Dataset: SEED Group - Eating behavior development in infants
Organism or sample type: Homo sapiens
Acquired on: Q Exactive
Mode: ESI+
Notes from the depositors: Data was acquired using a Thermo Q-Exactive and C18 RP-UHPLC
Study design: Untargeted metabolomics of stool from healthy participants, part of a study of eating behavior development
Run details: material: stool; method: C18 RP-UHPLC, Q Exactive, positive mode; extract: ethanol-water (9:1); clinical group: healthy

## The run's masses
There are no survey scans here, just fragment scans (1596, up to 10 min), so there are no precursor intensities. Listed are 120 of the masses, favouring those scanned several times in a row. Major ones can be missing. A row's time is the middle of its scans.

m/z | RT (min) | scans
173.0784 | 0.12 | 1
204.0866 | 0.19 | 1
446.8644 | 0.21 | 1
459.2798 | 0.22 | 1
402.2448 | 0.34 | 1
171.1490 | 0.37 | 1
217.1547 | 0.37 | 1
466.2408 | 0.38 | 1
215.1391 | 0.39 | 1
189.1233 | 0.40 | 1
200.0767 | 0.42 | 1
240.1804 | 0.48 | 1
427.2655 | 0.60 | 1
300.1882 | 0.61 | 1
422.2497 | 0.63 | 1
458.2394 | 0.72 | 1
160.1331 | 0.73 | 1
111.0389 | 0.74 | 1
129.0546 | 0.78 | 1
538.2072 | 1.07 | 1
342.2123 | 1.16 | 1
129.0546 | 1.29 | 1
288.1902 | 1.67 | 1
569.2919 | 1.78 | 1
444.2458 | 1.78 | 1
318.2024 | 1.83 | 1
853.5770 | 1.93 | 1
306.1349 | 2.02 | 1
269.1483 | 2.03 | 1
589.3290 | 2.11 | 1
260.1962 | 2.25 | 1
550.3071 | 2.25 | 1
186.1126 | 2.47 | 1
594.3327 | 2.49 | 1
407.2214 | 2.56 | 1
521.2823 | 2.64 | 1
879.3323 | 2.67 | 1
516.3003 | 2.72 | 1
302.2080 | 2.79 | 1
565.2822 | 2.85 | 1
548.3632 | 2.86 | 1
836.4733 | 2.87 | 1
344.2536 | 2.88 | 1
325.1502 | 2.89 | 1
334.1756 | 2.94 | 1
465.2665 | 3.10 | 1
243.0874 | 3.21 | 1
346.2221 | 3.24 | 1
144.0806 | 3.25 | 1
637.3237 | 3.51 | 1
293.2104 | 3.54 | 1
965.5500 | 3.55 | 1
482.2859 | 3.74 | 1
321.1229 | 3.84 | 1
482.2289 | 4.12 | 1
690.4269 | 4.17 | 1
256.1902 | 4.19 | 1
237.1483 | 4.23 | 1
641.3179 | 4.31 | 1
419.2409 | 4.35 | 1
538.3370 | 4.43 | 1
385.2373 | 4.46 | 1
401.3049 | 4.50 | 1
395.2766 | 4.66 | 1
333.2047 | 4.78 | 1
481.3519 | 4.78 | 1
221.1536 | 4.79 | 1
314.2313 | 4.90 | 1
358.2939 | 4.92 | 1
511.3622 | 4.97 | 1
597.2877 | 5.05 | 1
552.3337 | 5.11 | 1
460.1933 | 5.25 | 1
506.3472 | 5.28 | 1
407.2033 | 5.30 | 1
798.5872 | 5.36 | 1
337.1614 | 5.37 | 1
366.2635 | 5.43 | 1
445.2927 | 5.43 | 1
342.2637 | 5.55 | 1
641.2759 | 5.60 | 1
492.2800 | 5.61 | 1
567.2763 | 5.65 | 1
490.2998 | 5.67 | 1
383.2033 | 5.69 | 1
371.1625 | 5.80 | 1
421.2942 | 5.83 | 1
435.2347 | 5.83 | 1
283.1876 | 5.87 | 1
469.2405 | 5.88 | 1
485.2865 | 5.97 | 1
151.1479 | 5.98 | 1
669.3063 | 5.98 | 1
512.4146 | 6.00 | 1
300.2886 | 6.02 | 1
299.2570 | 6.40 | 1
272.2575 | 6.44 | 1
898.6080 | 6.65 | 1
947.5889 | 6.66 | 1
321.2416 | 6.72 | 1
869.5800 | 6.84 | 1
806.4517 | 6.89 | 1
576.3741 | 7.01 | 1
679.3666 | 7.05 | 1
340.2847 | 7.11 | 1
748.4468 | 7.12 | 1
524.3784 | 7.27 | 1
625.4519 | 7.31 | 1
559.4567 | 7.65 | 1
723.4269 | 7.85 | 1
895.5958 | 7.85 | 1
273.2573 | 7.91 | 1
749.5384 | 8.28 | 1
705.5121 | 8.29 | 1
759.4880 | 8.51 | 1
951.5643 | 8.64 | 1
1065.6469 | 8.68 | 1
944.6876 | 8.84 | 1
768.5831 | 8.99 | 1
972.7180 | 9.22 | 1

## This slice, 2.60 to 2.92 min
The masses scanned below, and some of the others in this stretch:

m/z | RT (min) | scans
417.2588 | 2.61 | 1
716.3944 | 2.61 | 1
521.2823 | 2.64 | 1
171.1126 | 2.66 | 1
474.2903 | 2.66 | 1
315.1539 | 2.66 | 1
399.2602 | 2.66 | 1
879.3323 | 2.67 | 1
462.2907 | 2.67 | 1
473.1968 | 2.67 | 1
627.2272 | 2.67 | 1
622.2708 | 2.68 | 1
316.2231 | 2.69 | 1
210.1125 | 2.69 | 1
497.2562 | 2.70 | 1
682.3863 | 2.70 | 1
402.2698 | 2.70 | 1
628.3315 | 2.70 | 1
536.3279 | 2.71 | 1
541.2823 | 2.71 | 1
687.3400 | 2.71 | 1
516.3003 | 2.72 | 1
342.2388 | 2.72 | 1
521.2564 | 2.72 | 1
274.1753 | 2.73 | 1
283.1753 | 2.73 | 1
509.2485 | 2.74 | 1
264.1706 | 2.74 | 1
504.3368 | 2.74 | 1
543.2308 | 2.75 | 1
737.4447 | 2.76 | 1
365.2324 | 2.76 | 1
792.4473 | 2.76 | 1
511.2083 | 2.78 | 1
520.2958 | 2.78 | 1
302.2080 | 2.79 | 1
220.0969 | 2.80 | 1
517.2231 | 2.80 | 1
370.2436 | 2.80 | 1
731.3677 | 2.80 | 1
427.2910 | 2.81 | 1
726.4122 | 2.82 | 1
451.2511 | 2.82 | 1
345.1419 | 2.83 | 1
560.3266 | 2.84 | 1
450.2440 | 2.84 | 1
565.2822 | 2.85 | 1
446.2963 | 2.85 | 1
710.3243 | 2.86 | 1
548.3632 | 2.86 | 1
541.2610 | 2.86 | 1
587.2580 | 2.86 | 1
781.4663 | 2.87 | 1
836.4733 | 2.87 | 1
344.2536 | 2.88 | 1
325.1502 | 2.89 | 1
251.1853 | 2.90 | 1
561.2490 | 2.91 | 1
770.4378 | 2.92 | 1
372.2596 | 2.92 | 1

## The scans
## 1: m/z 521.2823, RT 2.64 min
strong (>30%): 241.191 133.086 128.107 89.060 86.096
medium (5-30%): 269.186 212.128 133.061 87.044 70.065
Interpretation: Fragment formulas: 241.191 C13H25N2O2+, 128.107 C7H14NO+, 89.060 C4H9O2+, 86.096 C5H12N+. Likely formula C22H40N4O10 ([M+H]+, ion C22H41N4O10+).

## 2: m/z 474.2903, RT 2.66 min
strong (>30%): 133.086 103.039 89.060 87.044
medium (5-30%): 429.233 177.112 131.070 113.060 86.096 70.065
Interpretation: Fragment formulas: 113.060 C6H9O2+, 103.039 C4H7O3+, 89.060 C4H9O2+, 87.044 C4H7O2+. Composition C20H44NO11+; not identified further.

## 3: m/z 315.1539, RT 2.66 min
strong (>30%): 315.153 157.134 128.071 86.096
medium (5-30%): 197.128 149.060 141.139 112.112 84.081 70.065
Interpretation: Candidate ion formulas, none certain: C14H23N2O6+, score 0.85. The first would be C14H22N2O6 as [M+H]+. Under C14H23N2O6+: fragment formulas: 197.128 C10H17N2O2+, 157.134 C8H17N2O+, 128.071 C6H10NO2+, 86.096 C5H12N+, 84.081 C5H10N+, 70.065 C4H8N+. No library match.

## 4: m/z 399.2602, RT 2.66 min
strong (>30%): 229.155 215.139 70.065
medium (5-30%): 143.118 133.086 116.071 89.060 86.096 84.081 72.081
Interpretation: Fragments: 229.155 C11H21N2O3+, 215.139 C10H19N2O3+, 143.118 C7H15N2O+, 86.096 C5H12N+, 72.081 C4H10N+, 70.065 C4H8N+. Tentatively CCC(C)C(NC(=O)C1CCCN1C(=O)C(NC(=O)C(C)N)C(C)C)C(=O)O or a related isomer (C19H34N4O5, [M+H]+).
Structure candidates for C19H34N4O5 [M+H]+, most likely first:
- CCC(C)C(NC(=O)C1CCCN1C(=O)C(NC(=O)C(C)N)C(C)C)C(=O)O 12%
- CCC(C)C(NC(=O)C1CCCN1C(=O)C(C)NC(=O)C(N)C(C)C)C(=O)O (in silico) 4%
- other 84%

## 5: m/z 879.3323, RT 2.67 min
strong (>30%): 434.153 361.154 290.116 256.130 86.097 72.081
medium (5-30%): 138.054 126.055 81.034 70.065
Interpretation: Small ions: 126.055 C6H8NO2+, 86.097 C5H12N+, 81.034 C5H5O+, 72.081 C4H10N+, 70.065 C4H8N+. Often a marker: 86.097 (leucine or isoleucine immonium), 70.065 (proline immonium); isomers are possible. Formula: undetermined. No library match.

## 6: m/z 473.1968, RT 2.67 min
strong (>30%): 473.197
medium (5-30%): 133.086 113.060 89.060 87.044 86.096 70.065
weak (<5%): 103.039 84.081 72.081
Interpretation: Candidate ion formulas, none certain: C17H33N2O13+, score 0.59. Under C17H33N2O13+: fragments: 113.060 C6H9O2+, 89.060 C4H9O2+, 70.065 C4H8N+. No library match.

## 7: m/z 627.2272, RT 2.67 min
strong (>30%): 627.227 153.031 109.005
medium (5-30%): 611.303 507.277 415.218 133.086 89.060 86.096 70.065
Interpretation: Small ions: 89.060 C4H9O2+, 86.096 C5H12N+, 70.065 C4H8N+. Often a marker: 89.060 (polyethylene glycol unit), 86.096 (leucine or isoleucine immonium), 70.065 (proline immonium); isomers are possible. Formula: undetermined. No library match.

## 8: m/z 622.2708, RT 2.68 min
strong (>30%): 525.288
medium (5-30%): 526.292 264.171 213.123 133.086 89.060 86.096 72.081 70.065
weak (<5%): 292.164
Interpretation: Tentative composition C22H49NNaO15S+. Another ion of the same compound would help confirm this.

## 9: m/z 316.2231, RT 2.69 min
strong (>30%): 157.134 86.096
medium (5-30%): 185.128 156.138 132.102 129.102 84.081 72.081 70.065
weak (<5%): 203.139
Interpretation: Fragments: 185.128 C9H17N2O2+, 157.134 C8H17N2O+, 86.096 C5H12N+. Likely formula C15H29N3O4 ([M+H]+, ion C15H30N3O4+).
Structure candidates for C15H29N3O4 [M+H]+, most likely first:
- Ala-Ile-Ile, CCC(C)C(NC(=O)C(NC(=O)C(C)N)C(C)CC)C(=O)O 8%
- Ala-Ile-Leu, CCC(C)C(NC(=O)C(C)N)C(=O)NC(CC(C)C)C(=O)O 6%
- Ala-Leu-Ile, CCC(C)C(NC(=O)C(CC(C)C)NC(=O)C(C)N)C(=O)O 5%
- Ala-Leu-Leu, CC(C)CC(NC(=O)C(CC(C)C)NC(=O)C(C)N)C(=O)O 3%
- other 78%

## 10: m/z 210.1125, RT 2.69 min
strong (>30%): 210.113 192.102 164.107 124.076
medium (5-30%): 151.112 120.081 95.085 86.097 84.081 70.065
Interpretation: Assigned ions: 192.102 C11H14NO2+, 164.107 C10H14NO+, 124.076 C7H10NO+, 120.081 C8H10N+, 95.085 C7H11+, 70.065 C4H8N+. Likely formula C11H15NO3 ([M+H]+, ion C11H16NO3+).

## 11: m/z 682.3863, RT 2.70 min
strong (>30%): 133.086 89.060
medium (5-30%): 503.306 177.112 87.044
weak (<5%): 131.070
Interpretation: Fragments: 177.112 C8H17O4+, 89.060 C4H9O2+, 87.044 C4H7O2+. Likely formula C28H56O17 ([M+NH4]+, ion C28H60NO17+). Likely class: Organooxygen compounds.
Structure candidates for C28H56O17 [M+NH4]+, most likely first:
- OCCOCCOCCOCCOCCOCCOCCOCCOCCOCCOCCOC1OC(CO)C(O)C(O)C1O (in silico) 16%
- other 84%

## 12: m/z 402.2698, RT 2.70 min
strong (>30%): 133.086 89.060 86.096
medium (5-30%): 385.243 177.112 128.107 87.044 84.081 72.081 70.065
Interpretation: Peaks explained: 177.112 C8H17O4+, 89.060 C4H9O2+. Composition C17H40NO9+; not identified further.

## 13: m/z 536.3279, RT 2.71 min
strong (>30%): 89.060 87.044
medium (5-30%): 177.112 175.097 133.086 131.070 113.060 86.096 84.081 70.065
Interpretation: Fragment formulas: 177.112 C8H17O4+, 175.097 C8H15O4+, 131.070 C6H11O3+, 113.060 C6H9O2+, 89.060 C4H9O2+, 87.044 C4H7O2+. Likely formula C22H46O13 ([M+NH4]+, ion C22H50NO13+).

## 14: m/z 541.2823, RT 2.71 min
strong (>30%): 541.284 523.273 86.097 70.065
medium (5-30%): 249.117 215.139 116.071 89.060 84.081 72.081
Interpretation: Appears at about the same time as scan 13, and together they fit one molecule, C22H46O13, as [M+NH4]+ there and [M+Na]+ here. Going by this scan only: Mass differences fit H2O to 523.273. Small ions: 116.071 C5H10NO2+, 89.060 C4H9O2+, 86.097 C5H12N+, 84.081 C5H10N+, 70.065 C4H8N+. Often a marker: 89.060 (polyethylene glycol unit), 86.097 (leucine or isoleucine immonium), 84.081 (lysine or pipecolate immonium); isomers are possible. Formula: undetermined. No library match.

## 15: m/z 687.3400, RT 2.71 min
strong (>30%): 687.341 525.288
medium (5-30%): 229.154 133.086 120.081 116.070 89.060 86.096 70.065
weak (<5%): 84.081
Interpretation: Elutes with scan 11, and together they fit one molecule, C28H56O17, as [M+NH4]+ there and [M+Na]+ here. Without that clue: Mass differences fit C6H10O5 to 525.288. Small ions: 120.081 C8H10N+, 116.070 C5H10NO2+, 89.060 C4H9O2+, 86.096 C5H12N+, 70.065 C4H8N+. Often a marker: 89.060 (polyethylene glycol unit), 86.096 (leucine or isoleucine immonium), 70.065 (proline immonium); isomers are possible. Formula: undetermined. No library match.

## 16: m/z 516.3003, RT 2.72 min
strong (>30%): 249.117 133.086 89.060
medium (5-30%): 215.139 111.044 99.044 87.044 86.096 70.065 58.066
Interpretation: Peaks explained: 89.060 C4H9O2+, 87.044 C4H7O2+. Tentative composition C22H46NO12+.

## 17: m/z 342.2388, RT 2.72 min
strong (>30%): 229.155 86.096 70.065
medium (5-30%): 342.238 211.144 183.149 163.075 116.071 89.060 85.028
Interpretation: Marker ions: 86.096 leucine/isoleucine immonium, 70.065 pyrrolinium (proline/pyrrolidine immonium). Level 3: C17H31N3O4 | [M+H]+ | diprotin A or isomer | CCC(C)C(N)C(=O)N1CCCC1C(=O)NC(C(=O)O)C(C)CC. Compound class: Organic acids and derivatives / Carboxylic acids and derivatives.

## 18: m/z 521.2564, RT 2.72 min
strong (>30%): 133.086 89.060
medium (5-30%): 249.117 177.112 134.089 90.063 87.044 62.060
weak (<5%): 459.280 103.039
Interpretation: Likely formula C22H42O12 ([M+Na]+, ion C22H42NaO12+). Another ion of the same compound would help confirm this.

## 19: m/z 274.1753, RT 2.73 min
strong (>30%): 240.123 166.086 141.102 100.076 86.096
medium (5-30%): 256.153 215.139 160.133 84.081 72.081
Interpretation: Peaks explained: 166.086 C9H12NO2+, 141.102 C7H13N2O+, 100.076 C5H10NO+, 86.096 C5H12N+. Likely formula C12H23N3O4 ([M+H]+, ion C12H24N3O4+). Likely class: Carboxylic acids and derivatives.
Structure candidates for C12H23N3O4 [M+H]+, most likely first:
- CCOC(=O)C(NC(=O)C(N)CC(N)=O)C(C)CC (in silico) 11%
- other 89%

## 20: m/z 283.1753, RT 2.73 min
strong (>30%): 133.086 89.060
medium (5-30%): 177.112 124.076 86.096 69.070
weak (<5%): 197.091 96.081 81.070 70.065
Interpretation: Assigned ions: 177.112 C8H17O4+, 89.060 C4H9O2+, 81.070 C6H9+, 69.070 C5H9+. Likely Hexaethylene glycol, OCCOCCOCCOCCOCCOCCO (C12H26O7, [M+H]+). Likely class: Organooxygen compounds.
Structure candidates for C12H26O7 [M+H]+, most likely first:
- Hexaethylene glycol, OCCOCCOCCOCCOCCOCCO 88%
- other 12%

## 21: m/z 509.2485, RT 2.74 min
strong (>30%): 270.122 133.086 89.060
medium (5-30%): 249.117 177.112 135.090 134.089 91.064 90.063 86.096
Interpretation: Small ions: 89.060 C4H9O2+, 86.096 C5H12N+. Often a marker: 89.060 (polyethylene glycol unit); isomers are possible. Formula: undetermined. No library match.

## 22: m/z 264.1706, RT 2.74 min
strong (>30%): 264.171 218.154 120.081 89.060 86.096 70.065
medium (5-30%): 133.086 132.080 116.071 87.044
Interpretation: Small ions: 120.081 C8H10N+, 116.071 C5H10NO2+, 89.060 C4H9O2+, 86.096 C5H12N+, 70.065 C4H8N+. Often a marker: 120.081 (phenylalanine immonium), 89.060 (polyethylene glycol unit), 86.096 (leucine or isoleucine immonium); isomers are possible. Formula: undetermined. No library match.

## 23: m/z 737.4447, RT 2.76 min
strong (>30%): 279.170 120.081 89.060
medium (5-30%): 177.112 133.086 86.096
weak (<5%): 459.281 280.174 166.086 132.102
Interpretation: Small ions: 120.081 C8H10N+, 89.060 C4H9O2+, 86.096 C5H12N+. Often a marker: 120.081 (phenylalanine immonium), 89.060 (polyethylene glycol unit), 86.096 (leucine or isoleucine immonium); isomers are possible. Formula: undetermined. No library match.

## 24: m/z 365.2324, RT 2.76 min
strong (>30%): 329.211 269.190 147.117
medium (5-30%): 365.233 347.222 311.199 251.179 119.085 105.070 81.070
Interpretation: Mass differences fit H2O to 347.222, 2 H2O to 329.211. Likely formula C21H32O5 ([M+H]+, ion C21H33O5+).
Structure candidates for C21H32O5 [M+H]+, most likely first:
- CC12CCC(O)CC1=CC=C1C2C(O)CC2(C)C1CCC2(O)C(O)CO 20%
- CC12C(=CC(=O)CC1O)CCC1C2CCC2(C)C1CCC2(O)C(O)CO 3%
- other 77%

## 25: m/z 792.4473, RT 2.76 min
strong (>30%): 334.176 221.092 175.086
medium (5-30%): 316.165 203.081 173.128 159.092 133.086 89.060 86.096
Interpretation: Small ions: 159.092 C10H11N2+, 89.060 C4H9O2+, 86.096 C5H12N+. Often a marker: 86.096 (leucine or isoleucine immonium); isomers are possible. Formula: undetermined. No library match.

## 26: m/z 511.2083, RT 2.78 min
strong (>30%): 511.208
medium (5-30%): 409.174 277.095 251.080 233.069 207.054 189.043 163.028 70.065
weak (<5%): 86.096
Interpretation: Small ions: 86.096 C5H12N+, 70.065 C4H8N+. Often a marker: 86.096 (leucine or isoleucine immonium), 70.065 (proline immonium); isomers are possible. Formula: undetermined. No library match.

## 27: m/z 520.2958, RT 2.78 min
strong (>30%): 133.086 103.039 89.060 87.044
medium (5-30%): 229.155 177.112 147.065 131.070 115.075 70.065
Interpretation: Likely formula C21H42O13 ([M+NH4]+, ion C21H46NO13+). A better scan would help confirm this.

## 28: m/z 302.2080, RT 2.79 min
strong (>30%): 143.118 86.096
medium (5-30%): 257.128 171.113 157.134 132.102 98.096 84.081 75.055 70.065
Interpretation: Assigned ions: 171.113 C8H15N2O2+, 143.118 C7H15N2O+, 132.102 C6H14NO2+, 86.096 C5H12N+. Likely formula C14H27N3O4 ([M+H]+, ion C14H28N3O4+).
Structure candidates for C14H27N3O4 [M+H]+, most likely first:
- Gly-Ile-Ile, CCC(C)C(NC(=O)C(NC(=O)CN)C(C)CC)C(=O)O 17%
- Gly-Leu-Ile, CCC(C)C(NC(=O)C(CC(C)C)NC(=O)CN)C(=O)O 5%
- Gly-Ile-Leu, CCC(C)C(NC(=O)CN)C(=O)NC(CC(C)C)C(=O)O 4%
- other 74%

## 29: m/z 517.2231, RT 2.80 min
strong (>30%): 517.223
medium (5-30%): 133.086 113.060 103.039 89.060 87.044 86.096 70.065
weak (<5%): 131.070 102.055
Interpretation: Candidate ion formulas, none certain: C19H37N2O14+, score 0.62. The first would be C19H36N2O14 as [M+H]+. Under C19H37N2O14+: fragments: 113.060 C6H9O2+, 89.060 C4H9O2+. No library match.

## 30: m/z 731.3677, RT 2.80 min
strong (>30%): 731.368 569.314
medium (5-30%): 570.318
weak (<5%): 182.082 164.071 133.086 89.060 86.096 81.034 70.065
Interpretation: Mass differences fit C6H10O5 to 569.314. Small ions: 89.060 C4H9O2+, 86.096 C5H12N+, 81.034 C5H5O+, 70.065 C4H8N+. Formula: undetermined. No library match.

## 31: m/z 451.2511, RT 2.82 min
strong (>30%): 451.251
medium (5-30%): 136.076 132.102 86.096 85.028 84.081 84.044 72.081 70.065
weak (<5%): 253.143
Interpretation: Small ions: 132.102 C6H14NO2+, 86.096 C5H12N+, 85.028 C4H5O2+, 72.081 C4H10N+, 70.065 C4H8N+. Often a marker: 86.096 (leucine or isoleucine immonium), 70.065 (proline immonium); isomers are possible. Formula: undetermined. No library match.

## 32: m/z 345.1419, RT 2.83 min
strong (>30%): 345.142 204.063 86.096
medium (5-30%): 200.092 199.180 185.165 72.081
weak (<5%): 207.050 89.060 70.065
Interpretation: Small ions: 89.060 C4H9O2+, 86.096 C5H12N+, 72.081 C4H10N+, 70.065 C4H8N+. Often a marker: 86.096 (leucine or isoleucine immonium); isomers are possible. Formula: undetermined. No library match.

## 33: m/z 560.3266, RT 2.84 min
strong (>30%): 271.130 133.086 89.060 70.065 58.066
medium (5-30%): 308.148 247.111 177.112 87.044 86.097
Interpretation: Peaks explained: 308.148 C16H22NO5+, 247.111 C18H15O+, 177.112 C8H17O4+, 89.060 C4H9O2+, 87.044 C4H7O2+. Tentative composition C24H50NO13+.

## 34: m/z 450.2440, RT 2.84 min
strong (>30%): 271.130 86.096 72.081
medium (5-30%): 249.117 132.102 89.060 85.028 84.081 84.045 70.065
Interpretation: Small ions: 89.060 C4H9O2+, 86.096 C5H12N+, 84.081 C5H10N+, 72.081 C4H10N+, 70.065 C4H8N+. Often a marker: 89.060 (polyethylene glycol unit), 86.096 (leucine or isoleucine immonium), 70.065 (proline immonium); isomers are possible. Candidate ion formulas, none certain: C19H36N3O9+, score 0.14. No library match.

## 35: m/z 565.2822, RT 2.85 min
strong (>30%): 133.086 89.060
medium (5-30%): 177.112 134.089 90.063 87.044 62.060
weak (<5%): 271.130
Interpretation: Likely formula C24H46O13 ([M+Na]+, ion C24H46NaO13+). Another ion of the same compound would help confirm this.

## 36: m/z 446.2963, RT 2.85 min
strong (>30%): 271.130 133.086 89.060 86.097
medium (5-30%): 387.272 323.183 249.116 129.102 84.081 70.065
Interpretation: Assigned ions: 271.130 C12H19N2O5+, 89.060 C4H9O2+, 86.097 C5H12N+. Likely formula C20H36N4O6 ([M+NH4]+, ion C20H40N5O6+).

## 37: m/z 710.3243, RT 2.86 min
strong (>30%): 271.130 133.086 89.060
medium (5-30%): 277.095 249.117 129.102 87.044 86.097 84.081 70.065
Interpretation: Small ions: 89.060 C4H9O2+, 87.044 C4H7O2+, 86.097 C5H12N+, 84.081 C5H10N+, 70.065 C4H8N+. Often a marker: 89.060 (polyethylene glycol unit), 86.097 (leucine or isoleucine immonium), 84.081 (lysine or pipecolate immonium); isomers are possible. Formula: undetermined. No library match.

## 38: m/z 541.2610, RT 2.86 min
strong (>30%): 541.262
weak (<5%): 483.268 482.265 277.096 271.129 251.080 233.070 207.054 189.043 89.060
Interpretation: Small ions: 89.060 C4H9O2+. Often a marker: 89.060 (polyethylene glycol unit); isomers are possible. Formula: undetermined. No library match.

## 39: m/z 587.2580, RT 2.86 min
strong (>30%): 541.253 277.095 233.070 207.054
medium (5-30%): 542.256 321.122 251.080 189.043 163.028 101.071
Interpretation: Mass differences fit CH2O2 to 541.253. Small ions: 101.071 C4H9N2O+. Formula: undetermined. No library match.

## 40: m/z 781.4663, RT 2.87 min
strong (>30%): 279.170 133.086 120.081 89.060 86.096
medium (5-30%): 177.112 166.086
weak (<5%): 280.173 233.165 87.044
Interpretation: Small ions: 120.081 C8H10N+, 89.060 C4H9O2+, 86.096 C5H12N+. Often a marker: 120.081 (phenylalanine immonium), 89.060 (polyethylene glycol unit), 86.096 (leucine or isoleucine immonium); isomers are possible. Formula: undetermined. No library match.

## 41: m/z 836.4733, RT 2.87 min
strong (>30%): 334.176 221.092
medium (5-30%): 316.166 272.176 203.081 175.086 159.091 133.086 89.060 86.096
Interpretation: Small ions: 159.091 C10H11N2+, 89.060 C4H9O2+, 86.096 C5H12N+. Often a marker: 86.096 (leucine or isoleucine immonium); isomers are possible. Formula: undetermined. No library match.

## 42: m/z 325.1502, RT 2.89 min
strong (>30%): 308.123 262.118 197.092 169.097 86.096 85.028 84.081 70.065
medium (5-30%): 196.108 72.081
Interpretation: Mass differences fit NH3 to 308.123, C5H7NO3 to 196.108. Tentative composition C14H21N4O5+. A better scan would help confirm this.

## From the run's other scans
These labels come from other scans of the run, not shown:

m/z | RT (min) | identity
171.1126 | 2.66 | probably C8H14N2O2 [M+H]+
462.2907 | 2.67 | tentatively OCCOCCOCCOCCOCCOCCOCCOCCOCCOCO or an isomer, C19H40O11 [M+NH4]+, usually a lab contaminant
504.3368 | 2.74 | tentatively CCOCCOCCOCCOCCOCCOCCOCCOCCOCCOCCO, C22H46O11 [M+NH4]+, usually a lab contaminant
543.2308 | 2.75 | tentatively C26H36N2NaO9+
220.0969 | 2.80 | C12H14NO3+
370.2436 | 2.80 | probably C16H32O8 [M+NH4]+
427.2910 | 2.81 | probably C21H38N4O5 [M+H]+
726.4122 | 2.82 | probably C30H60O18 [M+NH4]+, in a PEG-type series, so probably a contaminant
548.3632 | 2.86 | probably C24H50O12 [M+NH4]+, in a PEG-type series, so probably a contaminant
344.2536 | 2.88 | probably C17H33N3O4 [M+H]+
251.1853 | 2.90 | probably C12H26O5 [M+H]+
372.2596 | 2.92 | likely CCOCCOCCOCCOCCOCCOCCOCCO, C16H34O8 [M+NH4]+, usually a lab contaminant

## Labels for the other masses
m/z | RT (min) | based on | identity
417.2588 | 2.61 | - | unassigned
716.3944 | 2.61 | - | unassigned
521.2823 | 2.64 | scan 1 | probably C22H40N4O10 [M+H]+
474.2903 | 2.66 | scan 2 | C20H44NO11+
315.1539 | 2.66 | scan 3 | unassigned
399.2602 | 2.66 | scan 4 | tentatively CCC(C)C(NC(=O)C1CCCN1C(=O)C(NC(=O)C(C)N)C(C)C)C(=O)O or an isomer, C19H34N4O5 [M+H]+
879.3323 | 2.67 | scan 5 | unassigned
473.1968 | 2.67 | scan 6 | unassigned
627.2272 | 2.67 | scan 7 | unassigned
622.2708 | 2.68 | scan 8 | tentatively C22H49NNaO15S+
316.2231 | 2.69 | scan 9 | probably C15H29N3O4 [M+H]+
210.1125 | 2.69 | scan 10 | probably C11H15NO3 [M+H]+
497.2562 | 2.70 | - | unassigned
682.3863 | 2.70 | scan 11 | probably C28H56O17 [M+NH4]+, in a PEG-type series, so probably a contaminant
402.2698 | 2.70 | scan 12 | C17H40NO9+, in a PEG-type series, so probably a contaminant
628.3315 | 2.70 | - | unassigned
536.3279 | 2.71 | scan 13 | probably C22H46O13 [M+NH4]+
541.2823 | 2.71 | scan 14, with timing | probably [M+Na]+ of the molecule that gives 536.3279 (C22H46O13)
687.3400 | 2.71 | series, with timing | probably [M+Na]+ of the molecule that gives 682.3863 (C28H56O17), in a PEG-type series, so probably a contaminant
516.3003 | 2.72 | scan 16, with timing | probably [M+NH4]+ of the molecule that gives 521.2564 (C22H42O12)
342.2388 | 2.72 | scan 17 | tentatively diprotin A or an isomer, C17H31N3O4 [M+H]+
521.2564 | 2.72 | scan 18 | probably C22H42O12 [M+Na]+
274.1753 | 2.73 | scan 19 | probably C12H23N3O4 [M+H]+
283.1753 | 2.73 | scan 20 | likely Hexaethylene glycol, C12H26O7 [M+H]+, usually a lab contaminant
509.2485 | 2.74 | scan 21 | unassigned
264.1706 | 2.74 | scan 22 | unassigned
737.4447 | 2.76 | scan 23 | unassigned
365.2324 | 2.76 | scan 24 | probably C21H32O5 [M+H]+
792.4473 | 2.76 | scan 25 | unassigned
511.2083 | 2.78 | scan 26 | unassigned
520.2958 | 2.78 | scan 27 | probably C21H42O13 [M+NH4]+
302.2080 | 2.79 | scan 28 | probably C14H27N3O4 [M+H]+
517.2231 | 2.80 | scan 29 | unassigned
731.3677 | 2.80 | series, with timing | probably [M+Na]+ of the molecule that gives 726.4122 (C30H60O18), in a PEG-type series, so probably a contaminant
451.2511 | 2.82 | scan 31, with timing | probably [M+Na]+ of the molecule that gives 446.2963 (C20H36N4O6)
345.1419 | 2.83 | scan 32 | unassigned
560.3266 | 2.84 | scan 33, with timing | probably [M+NH4]+ of the molecule that gives 565.2822 (C24H46O13)
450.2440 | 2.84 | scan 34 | unassigned
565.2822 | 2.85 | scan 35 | probably C24H46O13 [M+Na]+
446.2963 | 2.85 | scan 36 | probably C20H36N4O6 [M+NH4]+
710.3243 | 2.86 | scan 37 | unassigned
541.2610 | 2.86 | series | likely a PEG-type polymer or detergent, in a series with steps of C2H4O
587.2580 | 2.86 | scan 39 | unassigned
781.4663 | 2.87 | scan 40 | unassigned
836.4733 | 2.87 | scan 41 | unassigned
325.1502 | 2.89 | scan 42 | tentatively C14H21N4O5+
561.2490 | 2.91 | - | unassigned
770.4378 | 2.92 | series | likely a PEG-type polymer or detergent, in a series with steps of C2H4O

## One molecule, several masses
- At 2.70 min, 2 masses probably come from one molecule, C28H56O17, in a PEG-type series, so probably a contaminant: 682.3863 [M+NH4]+ and 687.3400 [M+Na]+.
- At 2.71 min, 2 masses probably come from one molecule, C22H46O13: 536.3279 [M+NH4]+ and 541.2823 [M+Na]+.
- At 2.72 min, 2 masses probably come from one molecule, C22H42O12: 521.2564 [M+Na]+ and 516.3003 [M+NH4]+.
- At 2.82 min, 2 masses probably come from one molecule, C30H60O18, in a PEG-type series, so probably a contaminant: 726.4122 [M+NH4]+ and 731.3677 [M+Na]+.
- At 2.85 min, 2 masses probably come from one molecule, C24H46O13: 565.2822 [M+Na]+ and 560.3266 [M+NH4]+.
- At 2.85 min, 2 masses probably come from one molecule, C20H36N4O6: 446.2963 [M+NH4]+ and 451.2511 [M+Na]+.